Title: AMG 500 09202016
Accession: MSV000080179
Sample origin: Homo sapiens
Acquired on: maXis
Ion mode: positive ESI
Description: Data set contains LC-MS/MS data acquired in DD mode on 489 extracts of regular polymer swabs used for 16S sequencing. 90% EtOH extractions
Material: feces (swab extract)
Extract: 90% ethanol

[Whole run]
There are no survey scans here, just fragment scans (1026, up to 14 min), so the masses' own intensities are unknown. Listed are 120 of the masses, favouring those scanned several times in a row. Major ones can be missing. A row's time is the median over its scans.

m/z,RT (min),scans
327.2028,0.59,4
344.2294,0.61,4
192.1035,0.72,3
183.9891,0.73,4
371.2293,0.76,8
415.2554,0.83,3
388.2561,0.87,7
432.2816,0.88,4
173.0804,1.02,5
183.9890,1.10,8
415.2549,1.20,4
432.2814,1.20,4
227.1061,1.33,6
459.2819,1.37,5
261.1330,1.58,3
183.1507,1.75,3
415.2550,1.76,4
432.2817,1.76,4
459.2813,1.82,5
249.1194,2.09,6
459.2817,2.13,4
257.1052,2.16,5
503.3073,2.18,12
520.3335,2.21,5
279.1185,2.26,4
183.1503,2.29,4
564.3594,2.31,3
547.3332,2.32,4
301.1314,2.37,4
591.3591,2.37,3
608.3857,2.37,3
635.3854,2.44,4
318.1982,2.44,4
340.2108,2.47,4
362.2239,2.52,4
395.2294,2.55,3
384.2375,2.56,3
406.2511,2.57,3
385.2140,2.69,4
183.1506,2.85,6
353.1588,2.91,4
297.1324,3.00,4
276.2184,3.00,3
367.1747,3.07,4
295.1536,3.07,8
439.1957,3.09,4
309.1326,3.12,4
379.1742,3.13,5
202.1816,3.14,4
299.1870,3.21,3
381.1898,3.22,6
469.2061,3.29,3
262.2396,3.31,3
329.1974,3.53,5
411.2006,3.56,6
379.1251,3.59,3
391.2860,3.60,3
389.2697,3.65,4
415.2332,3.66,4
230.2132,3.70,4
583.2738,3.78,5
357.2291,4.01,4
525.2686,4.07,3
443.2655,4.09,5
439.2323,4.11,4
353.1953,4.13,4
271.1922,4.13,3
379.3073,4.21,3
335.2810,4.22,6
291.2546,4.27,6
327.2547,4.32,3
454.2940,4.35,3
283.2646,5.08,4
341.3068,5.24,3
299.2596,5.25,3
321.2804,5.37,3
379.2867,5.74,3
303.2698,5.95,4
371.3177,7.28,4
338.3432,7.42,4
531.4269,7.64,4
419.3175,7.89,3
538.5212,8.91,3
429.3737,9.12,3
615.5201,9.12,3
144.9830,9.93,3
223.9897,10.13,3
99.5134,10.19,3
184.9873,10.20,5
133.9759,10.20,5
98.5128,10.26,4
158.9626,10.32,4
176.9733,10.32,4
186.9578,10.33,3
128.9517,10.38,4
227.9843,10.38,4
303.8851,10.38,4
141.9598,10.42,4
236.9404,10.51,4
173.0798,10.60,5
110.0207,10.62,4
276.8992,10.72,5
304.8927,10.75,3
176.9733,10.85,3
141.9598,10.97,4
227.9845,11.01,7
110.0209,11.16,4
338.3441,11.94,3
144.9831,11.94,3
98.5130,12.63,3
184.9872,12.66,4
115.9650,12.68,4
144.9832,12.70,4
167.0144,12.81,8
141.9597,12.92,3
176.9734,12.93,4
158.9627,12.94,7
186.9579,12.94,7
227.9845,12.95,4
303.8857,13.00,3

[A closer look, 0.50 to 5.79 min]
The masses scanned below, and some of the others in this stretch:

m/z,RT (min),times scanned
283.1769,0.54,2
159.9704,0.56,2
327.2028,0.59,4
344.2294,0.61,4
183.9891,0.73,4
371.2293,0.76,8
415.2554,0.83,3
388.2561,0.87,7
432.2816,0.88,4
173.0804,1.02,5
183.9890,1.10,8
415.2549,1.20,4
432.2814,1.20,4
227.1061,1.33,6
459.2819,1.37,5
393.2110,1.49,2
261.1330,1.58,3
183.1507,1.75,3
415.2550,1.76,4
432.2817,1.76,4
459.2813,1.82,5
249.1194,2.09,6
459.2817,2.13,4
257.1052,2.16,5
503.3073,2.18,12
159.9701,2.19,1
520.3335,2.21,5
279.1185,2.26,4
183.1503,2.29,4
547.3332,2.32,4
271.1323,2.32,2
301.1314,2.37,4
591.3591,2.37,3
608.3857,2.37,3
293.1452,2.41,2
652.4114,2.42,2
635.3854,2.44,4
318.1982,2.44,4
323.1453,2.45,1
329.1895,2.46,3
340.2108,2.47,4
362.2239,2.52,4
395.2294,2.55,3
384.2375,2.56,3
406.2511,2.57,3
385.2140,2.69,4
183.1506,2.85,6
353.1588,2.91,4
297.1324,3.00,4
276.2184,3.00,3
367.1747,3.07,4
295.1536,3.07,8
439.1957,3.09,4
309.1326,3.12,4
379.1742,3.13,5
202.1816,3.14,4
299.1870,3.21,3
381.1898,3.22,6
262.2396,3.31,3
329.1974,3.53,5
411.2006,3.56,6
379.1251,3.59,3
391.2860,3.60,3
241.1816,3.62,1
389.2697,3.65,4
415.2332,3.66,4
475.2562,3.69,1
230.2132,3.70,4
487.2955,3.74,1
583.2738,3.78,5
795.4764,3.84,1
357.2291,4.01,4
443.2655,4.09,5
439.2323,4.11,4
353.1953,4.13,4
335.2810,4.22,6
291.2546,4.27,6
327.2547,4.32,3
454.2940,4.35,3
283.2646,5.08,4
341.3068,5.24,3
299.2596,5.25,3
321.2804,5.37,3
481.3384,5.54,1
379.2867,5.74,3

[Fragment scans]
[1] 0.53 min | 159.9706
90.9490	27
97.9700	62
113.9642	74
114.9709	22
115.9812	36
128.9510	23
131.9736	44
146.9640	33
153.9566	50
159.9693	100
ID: Likely inorganic or metal-containing ion.

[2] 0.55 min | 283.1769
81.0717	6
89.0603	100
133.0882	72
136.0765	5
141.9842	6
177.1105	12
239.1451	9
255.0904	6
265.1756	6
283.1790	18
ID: Tentatively Hexaethylene glycol, OCCOCCOCCOCCOCCOCCO (C12H26O7, [M+H]+). A better scan would help confirm this.
Chance of each structure for C12H26O7 [M+H]+: Hexaethylene glycol, OCCOCCOCCOCCOCCOCCO, p=0.52; not listed, p=0.48
Annotated peaks: 283.1790: precursor; 89.0603: C4H9O2+

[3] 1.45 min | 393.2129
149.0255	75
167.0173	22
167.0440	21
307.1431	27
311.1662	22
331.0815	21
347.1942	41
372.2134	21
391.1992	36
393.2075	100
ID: Not annotated.

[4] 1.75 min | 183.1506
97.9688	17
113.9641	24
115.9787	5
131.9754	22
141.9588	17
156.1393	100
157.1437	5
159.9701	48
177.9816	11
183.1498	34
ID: Likely formula C10H18N2O ([M+H]+, ion C10H19N2O+). Some main peaks are unassigned, so the spectrum may be mixed.

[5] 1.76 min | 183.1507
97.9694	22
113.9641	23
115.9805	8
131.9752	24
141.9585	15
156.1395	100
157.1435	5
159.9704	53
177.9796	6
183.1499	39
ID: Likely formula C10H18N2O ([M+H]+, ion C10H19N2O+).

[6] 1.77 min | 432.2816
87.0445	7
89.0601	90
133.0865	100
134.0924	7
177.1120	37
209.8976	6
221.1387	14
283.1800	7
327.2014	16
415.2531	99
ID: Likely Nonaethylene glycol, OCCOCCOCCOCCOCCOCCOCCOCCOCCO (C18H38O10, [M+NH4]+). Likely class: Organooxygen compounds.
Chance of each structure for C18H38O10 [M+NH4]+: Nonaethylene glycol, OCCOCCOCCOCCOCCOCCOCCOCCOCCO, p=0.84; not listed, p=0.16
Annotated peaks: 327.2014: C14H31O8+; 221.1387: C10H21O5+; 177.1120: C8H17O4+; 133.0865: C6H13O3+; 89.0601: C4H9O2+; 87.0445: C4H7O2+

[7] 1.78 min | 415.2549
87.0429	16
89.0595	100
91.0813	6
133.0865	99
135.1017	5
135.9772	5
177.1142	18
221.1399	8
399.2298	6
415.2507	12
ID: Appears at about the same time as scan 6, and together they fit one molecule, C18H38O10, as [M+NH4]+ there and [M+H]+ here. Likely Nonaethylene glycol, OCCOCCOCCOCCOCCOCCOCCOCCOCCO (C18H38O10, [M+H]+). A better scan would help confirm this.
Chance of each structure for C18H38O10 [M+H]+: Nonaethylene glycol, OCCOCCOCCOCCOCCOCCOCCOCCOCCO, p=0.74; OCCOCCOCCOCC(COCCO)COCCOCCOCCO, p=0.03; not listed, p=0.23
Annotated peaks: 221.1399: C10H21O5+; 177.1142: C8H17O4+; 135.1017: C6H15O3+; 133.0865: C6H13O3+; 89.0595: C4H9O2+

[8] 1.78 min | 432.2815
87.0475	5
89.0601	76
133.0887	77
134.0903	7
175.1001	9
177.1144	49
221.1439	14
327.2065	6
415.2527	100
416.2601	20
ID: Ion formula probably C18H42NO10+. This ion alone may not settle the call.

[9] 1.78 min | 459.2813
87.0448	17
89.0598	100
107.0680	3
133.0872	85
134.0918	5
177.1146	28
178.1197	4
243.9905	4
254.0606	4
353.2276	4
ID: Likely decaethylene glycol, OCCOCCOCCOCCOCCOCCOCCOCCOCCOCCO (C20H42O11, [M+H]+). A better scan would help confirm this.
Chance of each structure for C20H42O11 [M+H]+: decaethylene glycol, OCCOCCOCCOCCOCCOCCOCCOCCOCCOCCO, p=0.75; not listed, p=0.25
Annotated peaks: 133.0872: C6H13O3+; 89.0598: C4H9O2+; 87.0448: C4H7O2+

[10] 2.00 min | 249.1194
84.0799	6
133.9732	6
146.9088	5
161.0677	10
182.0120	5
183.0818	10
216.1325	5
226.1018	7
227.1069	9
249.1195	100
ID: Unassigned.

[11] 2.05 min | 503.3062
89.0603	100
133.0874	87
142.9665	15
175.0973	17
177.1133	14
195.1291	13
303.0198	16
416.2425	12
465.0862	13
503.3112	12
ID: Likely undecaethylene glycol, OCCOCCOCCOCCOCCOCCOCCOCCOCCOCCOCCO (C22H46O12, [M+H]+).
Chance of each structure for C22H46O12 [M+H]+: undecaethylene glycol, OCCOCCOCCOCCOCCOCCOCCOCCOCCOCCOCCO, p=0.83; not listed, p=0.17
Annotated peaks: 503.3112: precursor; 416.2425: C21H36O8+•; 177.1133: C8H17O4+; 175.0973: C8H15O4+; 133.0874: C6H13O3+; 89.0603: C4H9O2+

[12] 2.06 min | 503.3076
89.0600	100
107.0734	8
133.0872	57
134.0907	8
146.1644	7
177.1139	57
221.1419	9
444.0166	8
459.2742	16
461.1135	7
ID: Likely undecaethylene glycol, OCCOCCOCCOCCOCCOCCOCCOCCOCCOCCOCCO (C22H46O12, [M+H]+).
Chance of each structure for C22H46O12 [M+H]+: undecaethylene glycol, OCCOCCOCCOCCOCCOCCOCCOCCOCCOCCOCCO, p=0.83; not listed, p=0.17
Annotated peaks: 177.1139: C8H17O4+; 133.0872: C6H13O3+; 89.0600: C4H9O2+

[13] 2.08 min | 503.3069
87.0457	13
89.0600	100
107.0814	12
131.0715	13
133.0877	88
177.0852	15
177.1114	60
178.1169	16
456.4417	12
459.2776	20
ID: Likely undecaethylene glycol, OCCOCCOCCOCCOCCOCCOCCOCCOCCOCCOCCO (C22H46O12, [M+H]+).
Chance of each structure for C22H46O12 [M+H]+: undecaethylene glycol, OCCOCCOCCOCCOCCOCCOCCOCCOCCOCCOCCO, p=0.83; not listed, p=0.17
Annotated peaks: 133.0877: C6H13O3+; 131.0715: C6H11O3+; 89.0600: C4H9O2+

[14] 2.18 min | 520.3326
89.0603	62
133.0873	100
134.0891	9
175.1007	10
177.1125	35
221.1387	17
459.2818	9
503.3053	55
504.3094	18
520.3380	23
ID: Appears at about the same time as scan 11, and the two masses fit one molecule, C22H46O12, as [M+H]+ there and [M+NH4]+ here. Likely undecaethylene glycol, OCCOCCOCCOCCOCCOCCOCCOCCOCCOCCOCCO (C22H46O12, [M+NH4]+). Likely class: Organooxygen compounds.
Chance of each structure for C22H46O12 [M+NH4]+: undecaethylene glycol, OCCOCCOCCOCCOCCOCCOCCOCCOCCOCCOCCO, p=0.83; not listed, p=0.17
Annotated peaks: 520.3380: precursor; 459.2818: C20H43O11+; 221.1387: C10H21O5+; 177.1125: C8H17O4+; 133.0873: C6H13O3+; 89.0603: C4H9O2+

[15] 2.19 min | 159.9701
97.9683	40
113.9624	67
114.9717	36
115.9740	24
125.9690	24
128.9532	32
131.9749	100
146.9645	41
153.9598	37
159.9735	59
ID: Likely inorganic or metal-containing ion. A better scan would help confirm this.

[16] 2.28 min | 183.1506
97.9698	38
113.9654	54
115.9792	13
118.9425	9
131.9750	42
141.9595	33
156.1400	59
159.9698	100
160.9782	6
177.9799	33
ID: Likely formula C10H18N2O ([M+H]+, ion C10H19N2O+). Some main peaks are unassigned, so the spectrum may be mixed.

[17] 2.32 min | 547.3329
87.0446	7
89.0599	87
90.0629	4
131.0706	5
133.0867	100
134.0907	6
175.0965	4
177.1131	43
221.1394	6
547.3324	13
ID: Likely dodecaethylene glycol, OCCOCCOCCOCCOCCOCCOCCOCCOCCOCCOCCOCCO (C24H50O13, [M+H]+).
Chance of each structure for C24H50O13 [M+H]+: dodecaethylene glycol, OCCOCCOCCOCCOCCOCCOCCOCCOCCOCCOCCOCCO, p=0.71; not listed, p=0.29
Annotated peaks: 547.3324: precursor; 221.1394: C10H21O5+; 177.1131: C8H17O4+; 133.0867: C6H13O3+; 131.0706: C6H11O3+; 89.0599: C4H9O2+; 87.0446: C4H7O2+

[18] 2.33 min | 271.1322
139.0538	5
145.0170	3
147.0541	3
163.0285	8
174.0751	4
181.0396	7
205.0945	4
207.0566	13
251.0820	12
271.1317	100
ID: No annotation.

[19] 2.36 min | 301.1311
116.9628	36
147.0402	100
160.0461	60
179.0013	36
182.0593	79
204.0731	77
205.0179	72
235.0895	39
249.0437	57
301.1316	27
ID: No annotation.

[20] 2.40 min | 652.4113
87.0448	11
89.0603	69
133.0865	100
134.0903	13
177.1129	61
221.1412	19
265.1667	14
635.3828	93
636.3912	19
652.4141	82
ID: Likely HO-PEG14-OH, OCCOCCOCCOCCOCCOCCOCCOCCOCCOCCOCCOCCOCCOCCO (C28H58O15, [M+NH4]+). Likely class: Organooxygen compounds.
Chance of each structure for C28H58O15 [M+NH4]+: HO-PEG14-OH, OCCOCCOCCOCCOCCOCCOCCOCCOCCOCCOCCOCCOCCOCCO, p=0.85; not listed, p=0.15
Annotated peaks: 652.4141: precursor; 265.1667: C12H25O6+; 221.1412: C13H19NO2+•; 177.1129: C8H17O4+; 133.0865: C6H13O3+; 89.0603: C4H9O2+; 87.0448: C4H7O2+

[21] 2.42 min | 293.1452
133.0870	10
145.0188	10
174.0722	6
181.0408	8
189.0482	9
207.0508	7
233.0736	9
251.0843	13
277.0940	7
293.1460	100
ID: Unknown.

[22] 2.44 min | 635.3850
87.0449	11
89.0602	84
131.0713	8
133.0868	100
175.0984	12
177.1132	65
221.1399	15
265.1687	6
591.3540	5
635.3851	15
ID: Appears at about the same time as scan 20, and the two masses fit one molecule, C28H58O15, as [M+NH4]+ there and [M+H]+ here. Likely HO-PEG14-OH, OCCOCCOCCOCCOCCOCCOCCOCCOCCOCCOCCOCCOCCOCCO (C28H58O15, [M+H]+). Likely class: Organooxygen compounds.
Chance of each structure for C28H58O15 [M+H]+: HO-PEG14-OH, OCCOCCOCCOCCOCCOCCOCCOCCOCCOCCOCCOCCOCCOCCO, p=0.79; not listed, p=0.21
Annotated peaks: 635.3851: precursor; 221.1399: C10H21O5+; 177.1132: C8H17O4+; 175.0984: C8H15O4+; 133.0868: C6H13O3+; 131.0713: C6H11O3+; 89.0602: C4H9O2+; 87.0449: C4H7O2+

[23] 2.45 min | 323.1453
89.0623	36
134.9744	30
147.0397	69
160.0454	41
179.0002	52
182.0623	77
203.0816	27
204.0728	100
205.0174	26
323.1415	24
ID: Unassigned.

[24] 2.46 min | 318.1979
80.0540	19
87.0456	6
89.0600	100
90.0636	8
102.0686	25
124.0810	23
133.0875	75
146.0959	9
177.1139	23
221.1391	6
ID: By mass alone: 89.0600 C4H9O2+, 87.0456 C4H7O2+.

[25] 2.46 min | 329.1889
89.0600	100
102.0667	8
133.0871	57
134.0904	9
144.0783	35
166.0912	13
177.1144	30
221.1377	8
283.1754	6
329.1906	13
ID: By mass alone: 133.0871 C6H13O3+, 89.0600 C4H9O2+.

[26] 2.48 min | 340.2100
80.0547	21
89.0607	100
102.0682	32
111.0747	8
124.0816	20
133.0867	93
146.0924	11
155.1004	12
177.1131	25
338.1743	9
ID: Ion formula probably C18H30NO5+. A better scan would help confirm this.

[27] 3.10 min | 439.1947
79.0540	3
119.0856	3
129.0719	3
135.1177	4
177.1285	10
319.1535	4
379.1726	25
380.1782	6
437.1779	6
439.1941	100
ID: Likely formula C20H32O9 ([M+Na]+, ion C20H32NaO9+). Likely class: Carboxylic acids and derivatives.
Chance of each structure for C20H32O9 [M+Na]+: CCCCC(OC(C)=O)C(OC(C)=O)C(OC(C)=O)C(CCCC=O)OC(C)=O, p=0.08; CC(=O)OC(C)CC(CC(CC1CC(OC(C)=O)CCO1)OC(C)=O)OC(C)=O, p=0.07; not listed, p=0.85
Annotated peaks: 439.1941: precursor; 379.1726: C18H28NaO7+; 177.1285: C12H17O+; 135.1177: C10H15+; 119.0856: C9H11+; 79.0540: C6H7+

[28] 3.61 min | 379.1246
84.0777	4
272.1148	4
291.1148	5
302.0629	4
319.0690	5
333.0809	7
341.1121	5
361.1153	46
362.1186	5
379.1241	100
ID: C17H16F6N2O, seen as [M+H]+; assigned to mefloquine, OC(c1cc(C(F)(F)F)nc2c(C(F)(F)F)cccc12)C1CCCCN1. Likely class: Quinolines and derivatives.
Chance of each structure for C17H16F6N2O [M+H]+: mefloquine, OC(c1cc(C(F)(F)F)nc2c(C(F)(F)F)cccc12)C1CCCCN1, p=1.00; not listed, p=0.00
Annotated peaks: 379.1241: precursor; 361.1153: C17H15F6N2+; 341.1121: C14H15F6N2O+; 319.0690: C14H9F6N2+; 302.0629: C14H9F5NO+; 291.1148: C13H15F4N2O+

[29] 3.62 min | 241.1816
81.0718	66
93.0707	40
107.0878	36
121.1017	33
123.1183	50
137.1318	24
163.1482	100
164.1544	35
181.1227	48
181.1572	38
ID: Likely formula C14H24O3 ([M+H]+, ion C14H25O3+).
Annotated peaks: 181.1227: C11H17O2+; 163.1482: C12H19+; 123.1183: C9H15+; 121.1017: C9H13+; 93.0707: C7H9+

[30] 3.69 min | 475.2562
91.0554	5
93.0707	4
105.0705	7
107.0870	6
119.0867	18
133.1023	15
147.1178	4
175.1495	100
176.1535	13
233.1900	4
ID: Level 4: C23H38O10 | [M+H]+.
Annotated peaks: 175.1495: C13H19+; 147.1178: C11H15+; 133.1023: C10H13+; 119.0867: C9H11+; 107.0870: C8H11+; 105.0705: C8H9+; 91.0554: C7H7+

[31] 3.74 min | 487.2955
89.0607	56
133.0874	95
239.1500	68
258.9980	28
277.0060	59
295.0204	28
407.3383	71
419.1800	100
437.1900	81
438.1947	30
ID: Ion formula probably C22H47O9S+. A better scan would help confirm this. Some main peaks are unassigned, so the spectrum may be mixed.

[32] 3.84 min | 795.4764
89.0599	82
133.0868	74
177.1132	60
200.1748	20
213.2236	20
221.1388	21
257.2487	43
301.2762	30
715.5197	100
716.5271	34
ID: Tentatively CCCCCCCCCCCCOCCOCCOCCOCCOCCOCCOCCOCCOCCOCCOCCOCCOS(=O)(=O)O or a related isomer (C36H74O16S, [M+H]+).
Annotated peaks: 715.5197: C36H75O13+; 301.2762: C18H37O3+; 257.2487: C16H33O2+; 221.1388: C10H21O5+; 213.2236: C14H29O+; 177.1132: C8H17O4+; 133.0868: C6H13O3+; 89.0599: C4H9O2+

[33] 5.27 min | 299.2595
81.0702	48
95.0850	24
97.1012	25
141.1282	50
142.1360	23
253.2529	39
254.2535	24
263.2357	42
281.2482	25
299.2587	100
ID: Likely formula C18H34O3 ([M+H]+, ion C18H35O3+).
Chance of each structure for C18H34O3 [M+H]+: 10-Oxooctadecanoic acid, CCCCCCCCC(=O)CCCCCCCCC(=O)O, p=0.25; FA 18:1+1O, CCCCCCCCC1OC1CCCCCCCC(=O)O, p=0.05; not listed, p=0.70
Annotated peaks: 299.2587: precursor; 281.2482: C18H33O2+; 253.2529: C17H33O+; 141.1282: C9H17O+; 97.1012: C7H13+; 95.0850: C7H11+; 81.0702: C6H9+

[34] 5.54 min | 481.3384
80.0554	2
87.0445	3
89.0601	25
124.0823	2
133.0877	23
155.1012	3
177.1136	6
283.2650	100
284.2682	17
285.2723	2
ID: By mass alone: 89.0601 C4H9O2+. Formula candidates: C24H49O9+ 0.31.

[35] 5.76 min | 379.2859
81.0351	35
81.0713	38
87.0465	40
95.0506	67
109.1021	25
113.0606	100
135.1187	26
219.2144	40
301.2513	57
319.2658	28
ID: Likely formula C23H38O4 ([M+H]+, ion C23H39O4+).
Chance of each structure for C23H38O4 [M+H]+: Persenone A, CCCCCC=CCC=CCCCCCC=CC(=O)CC(O)COC(C)=O, p=0.51; not listed, p=0.49
Annotated peaks: 319.2658: C21H35O2+; 113.0606: C6H9O2+; 109.1021: C8H13+; 95.0506: C6H7O+; 81.0713: C6H9+

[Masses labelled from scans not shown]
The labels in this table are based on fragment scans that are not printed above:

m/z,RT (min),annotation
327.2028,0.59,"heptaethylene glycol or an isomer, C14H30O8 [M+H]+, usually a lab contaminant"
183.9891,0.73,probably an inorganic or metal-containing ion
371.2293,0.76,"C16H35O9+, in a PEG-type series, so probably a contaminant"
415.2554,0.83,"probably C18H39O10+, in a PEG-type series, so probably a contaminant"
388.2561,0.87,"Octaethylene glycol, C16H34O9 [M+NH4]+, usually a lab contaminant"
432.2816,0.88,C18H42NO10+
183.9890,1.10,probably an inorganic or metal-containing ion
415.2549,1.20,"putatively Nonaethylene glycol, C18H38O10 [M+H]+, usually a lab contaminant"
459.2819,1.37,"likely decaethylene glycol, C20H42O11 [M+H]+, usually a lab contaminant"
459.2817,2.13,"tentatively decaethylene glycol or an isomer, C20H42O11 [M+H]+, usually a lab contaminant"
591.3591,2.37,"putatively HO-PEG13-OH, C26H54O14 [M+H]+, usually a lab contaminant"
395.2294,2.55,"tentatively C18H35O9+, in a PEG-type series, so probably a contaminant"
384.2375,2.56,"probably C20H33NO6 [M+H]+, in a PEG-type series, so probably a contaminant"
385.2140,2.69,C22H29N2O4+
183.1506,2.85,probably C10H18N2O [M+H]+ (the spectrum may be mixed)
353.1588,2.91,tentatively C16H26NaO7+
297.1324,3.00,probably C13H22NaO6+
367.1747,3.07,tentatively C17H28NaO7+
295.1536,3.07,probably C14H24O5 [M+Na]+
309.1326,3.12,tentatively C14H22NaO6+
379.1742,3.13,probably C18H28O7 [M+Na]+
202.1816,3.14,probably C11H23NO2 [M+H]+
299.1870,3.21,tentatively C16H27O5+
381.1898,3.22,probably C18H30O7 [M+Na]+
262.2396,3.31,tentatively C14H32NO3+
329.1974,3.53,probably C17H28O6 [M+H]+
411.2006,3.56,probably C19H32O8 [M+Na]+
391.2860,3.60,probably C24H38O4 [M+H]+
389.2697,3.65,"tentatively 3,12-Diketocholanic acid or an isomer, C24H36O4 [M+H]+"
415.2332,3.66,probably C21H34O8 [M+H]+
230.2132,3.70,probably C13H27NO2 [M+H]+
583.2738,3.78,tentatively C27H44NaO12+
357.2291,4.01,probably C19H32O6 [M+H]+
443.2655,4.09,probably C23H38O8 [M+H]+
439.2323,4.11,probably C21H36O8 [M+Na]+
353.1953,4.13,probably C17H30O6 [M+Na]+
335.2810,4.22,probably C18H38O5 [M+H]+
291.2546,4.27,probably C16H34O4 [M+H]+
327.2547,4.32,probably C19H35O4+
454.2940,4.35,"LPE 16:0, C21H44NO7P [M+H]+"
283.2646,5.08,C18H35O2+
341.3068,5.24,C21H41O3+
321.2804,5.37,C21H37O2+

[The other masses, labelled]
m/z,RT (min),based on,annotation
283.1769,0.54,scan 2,"tentatively Hexaethylene glycol, C12H26O7 [M+H]+, usually a lab contaminant"
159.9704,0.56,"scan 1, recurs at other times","probably an inorganic or metal-containing ion (perhaps background, or a peak's tail)"
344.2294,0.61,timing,"probably [M+NH4]+ of the molecule that gives 327.2028 (heptaethylene glycol or an isomer), usually a lab contaminant"
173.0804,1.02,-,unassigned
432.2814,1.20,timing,"probably [M+NH4]+ of the molecule that gives 415.2549 (putatively Nonaethylene glycol), usually a lab contaminant"
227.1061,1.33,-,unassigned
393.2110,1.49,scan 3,unassigned
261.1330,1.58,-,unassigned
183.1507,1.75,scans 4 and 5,probably C10H18N2O [M+H]+ (the spectrum may be mixed)
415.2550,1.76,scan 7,"likely Nonaethylene glycol, C18H38O10 [M+H]+, usually a lab contaminant"
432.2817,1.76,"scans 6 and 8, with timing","probably [M+NH4]+ of the molecule that gives 415.2550 (likely Nonaethylene glycol), usually a lab contaminant"
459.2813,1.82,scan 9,"likely decaethylene glycol, C20H42O11 [M+H]+, usually a lab contaminant"
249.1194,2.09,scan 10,unassigned
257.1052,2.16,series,"probably a PEG-type polymer or detergent, in a series with steps of C2H4O"
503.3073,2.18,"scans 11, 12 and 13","likely undecaethylene glycol, C22H46O12 [M+H]+, usually a lab contaminant"
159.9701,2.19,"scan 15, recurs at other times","probably an inorganic or metal-containing ion (perhaps background, or a peak's tail)"
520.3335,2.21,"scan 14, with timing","probably [M+NH4]+ of the molecule that gives 503.3073 (likely undecaethylene glycol), usually a lab contaminant"
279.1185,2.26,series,"probably a PEG-type polymer or detergent, in a series with steps of C2H4O"
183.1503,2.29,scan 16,probably C10H18N2O [M+H]+ (the spectrum may be mixed)
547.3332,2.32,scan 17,"likely dodecaethylene glycol, C24H50O13 [M+H]+, usually a lab contaminant"
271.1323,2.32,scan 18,unassigned
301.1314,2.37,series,"probably a PEG-type polymer or detergent, in a series with steps of C2H4O"
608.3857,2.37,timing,"probably [M+NH4]+ of the molecule that gives 591.3591 (putatively HO-PEG13-OH), usually a lab contaminant"
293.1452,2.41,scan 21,unassigned
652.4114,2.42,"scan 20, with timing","probably [M+NH4]+ of the molecule that gives 635.3854 (likely HO-PEG14-OH), usually a lab contaminant"
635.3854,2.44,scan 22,"likely HO-PEG14-OH, C28H58O15 [M+H]+, usually a lab contaminant"
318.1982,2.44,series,"probably a PEG-type polymer or detergent, in a series with steps of C2H4O"
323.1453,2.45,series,"probably a PEG-type polymer or detergent, in a series with steps of C2H4O"
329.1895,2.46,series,"probably a PEG-type polymer or detergent, in a series with steps of C2H4O"
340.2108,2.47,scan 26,"tentatively C18H30NO5+, in a PEG-type series, so probably a contaminant"
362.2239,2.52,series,"probably a PEG-type polymer or detergent, in a series with steps of C2H4O"
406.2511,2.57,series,"probably a PEG-type polymer or detergent, in a series with steps of C2H4O"
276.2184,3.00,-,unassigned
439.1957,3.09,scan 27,probably C20H32O9 [M+Na]+
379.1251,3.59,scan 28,"mefloquine, C17H16F6N2O [M+H]+"
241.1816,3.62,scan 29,probably C14H24O3 [M+H]+
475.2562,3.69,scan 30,probably C23H38O10 [M+H]+
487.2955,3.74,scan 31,tentatively C22H47O9S+ (the spectrum may be mixed)
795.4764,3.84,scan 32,"tentatively CCCCCCCCCCCCOCCOCCOCCOCCOCCOCCOCCOCCOCCOCCOCCOCCOS(=O)(=O)O or an isomer, C36H74O16S [M+H]+, usually a lab contaminant"
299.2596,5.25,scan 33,probably C18H34O3 [M+H]+
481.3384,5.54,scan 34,unassigned
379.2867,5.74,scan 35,probably C23H38O4 [M+H]+

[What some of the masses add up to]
- At 0.59 min, 2 masses probably come from one molecule, heptaethylene glycol or an isomer (C14H30O8), usually a lab contaminant: 327.2028 [M+H]+ and 344.2294 [M+NH4]+.
- At 1.20 min, 2 masses probably come from one molecule, putatively Nonaethylene glycol (C18H38O10), usually a lab contaminant: 415.2549 [M+H]+ and 432.2814 [M+NH4]+.
- At 1.76 min, 2 masses probably come from one molecule, likely Nonaethylene glycol (C18H38O10), usually a lab contaminant: 415.2550 [M+H]+ and 432.2817 [M+NH4]+.
- At 2.18 min, 2 masses probably come from one molecule, likely undecaethylene glycol (C22H46O12), usually a lab contaminant: 503.3073 [M+H]+ and 520.3335 [M+NH4]+.
- At 2.37 min, 2 masses probably come from one molecule, putatively HO-PEG13-OH (C26H54O14), usually a lab contaminant: 591.3591 [M+H]+ and 608.3857 [M+NH4]+.
- At 2.44 min, 2 masses probably come from one molecule, likely HO-PEG14-OH (C28H58O15), usually a lab contaminant: 635.3854 [M+H]+ and 652.4114 [M+NH4]+.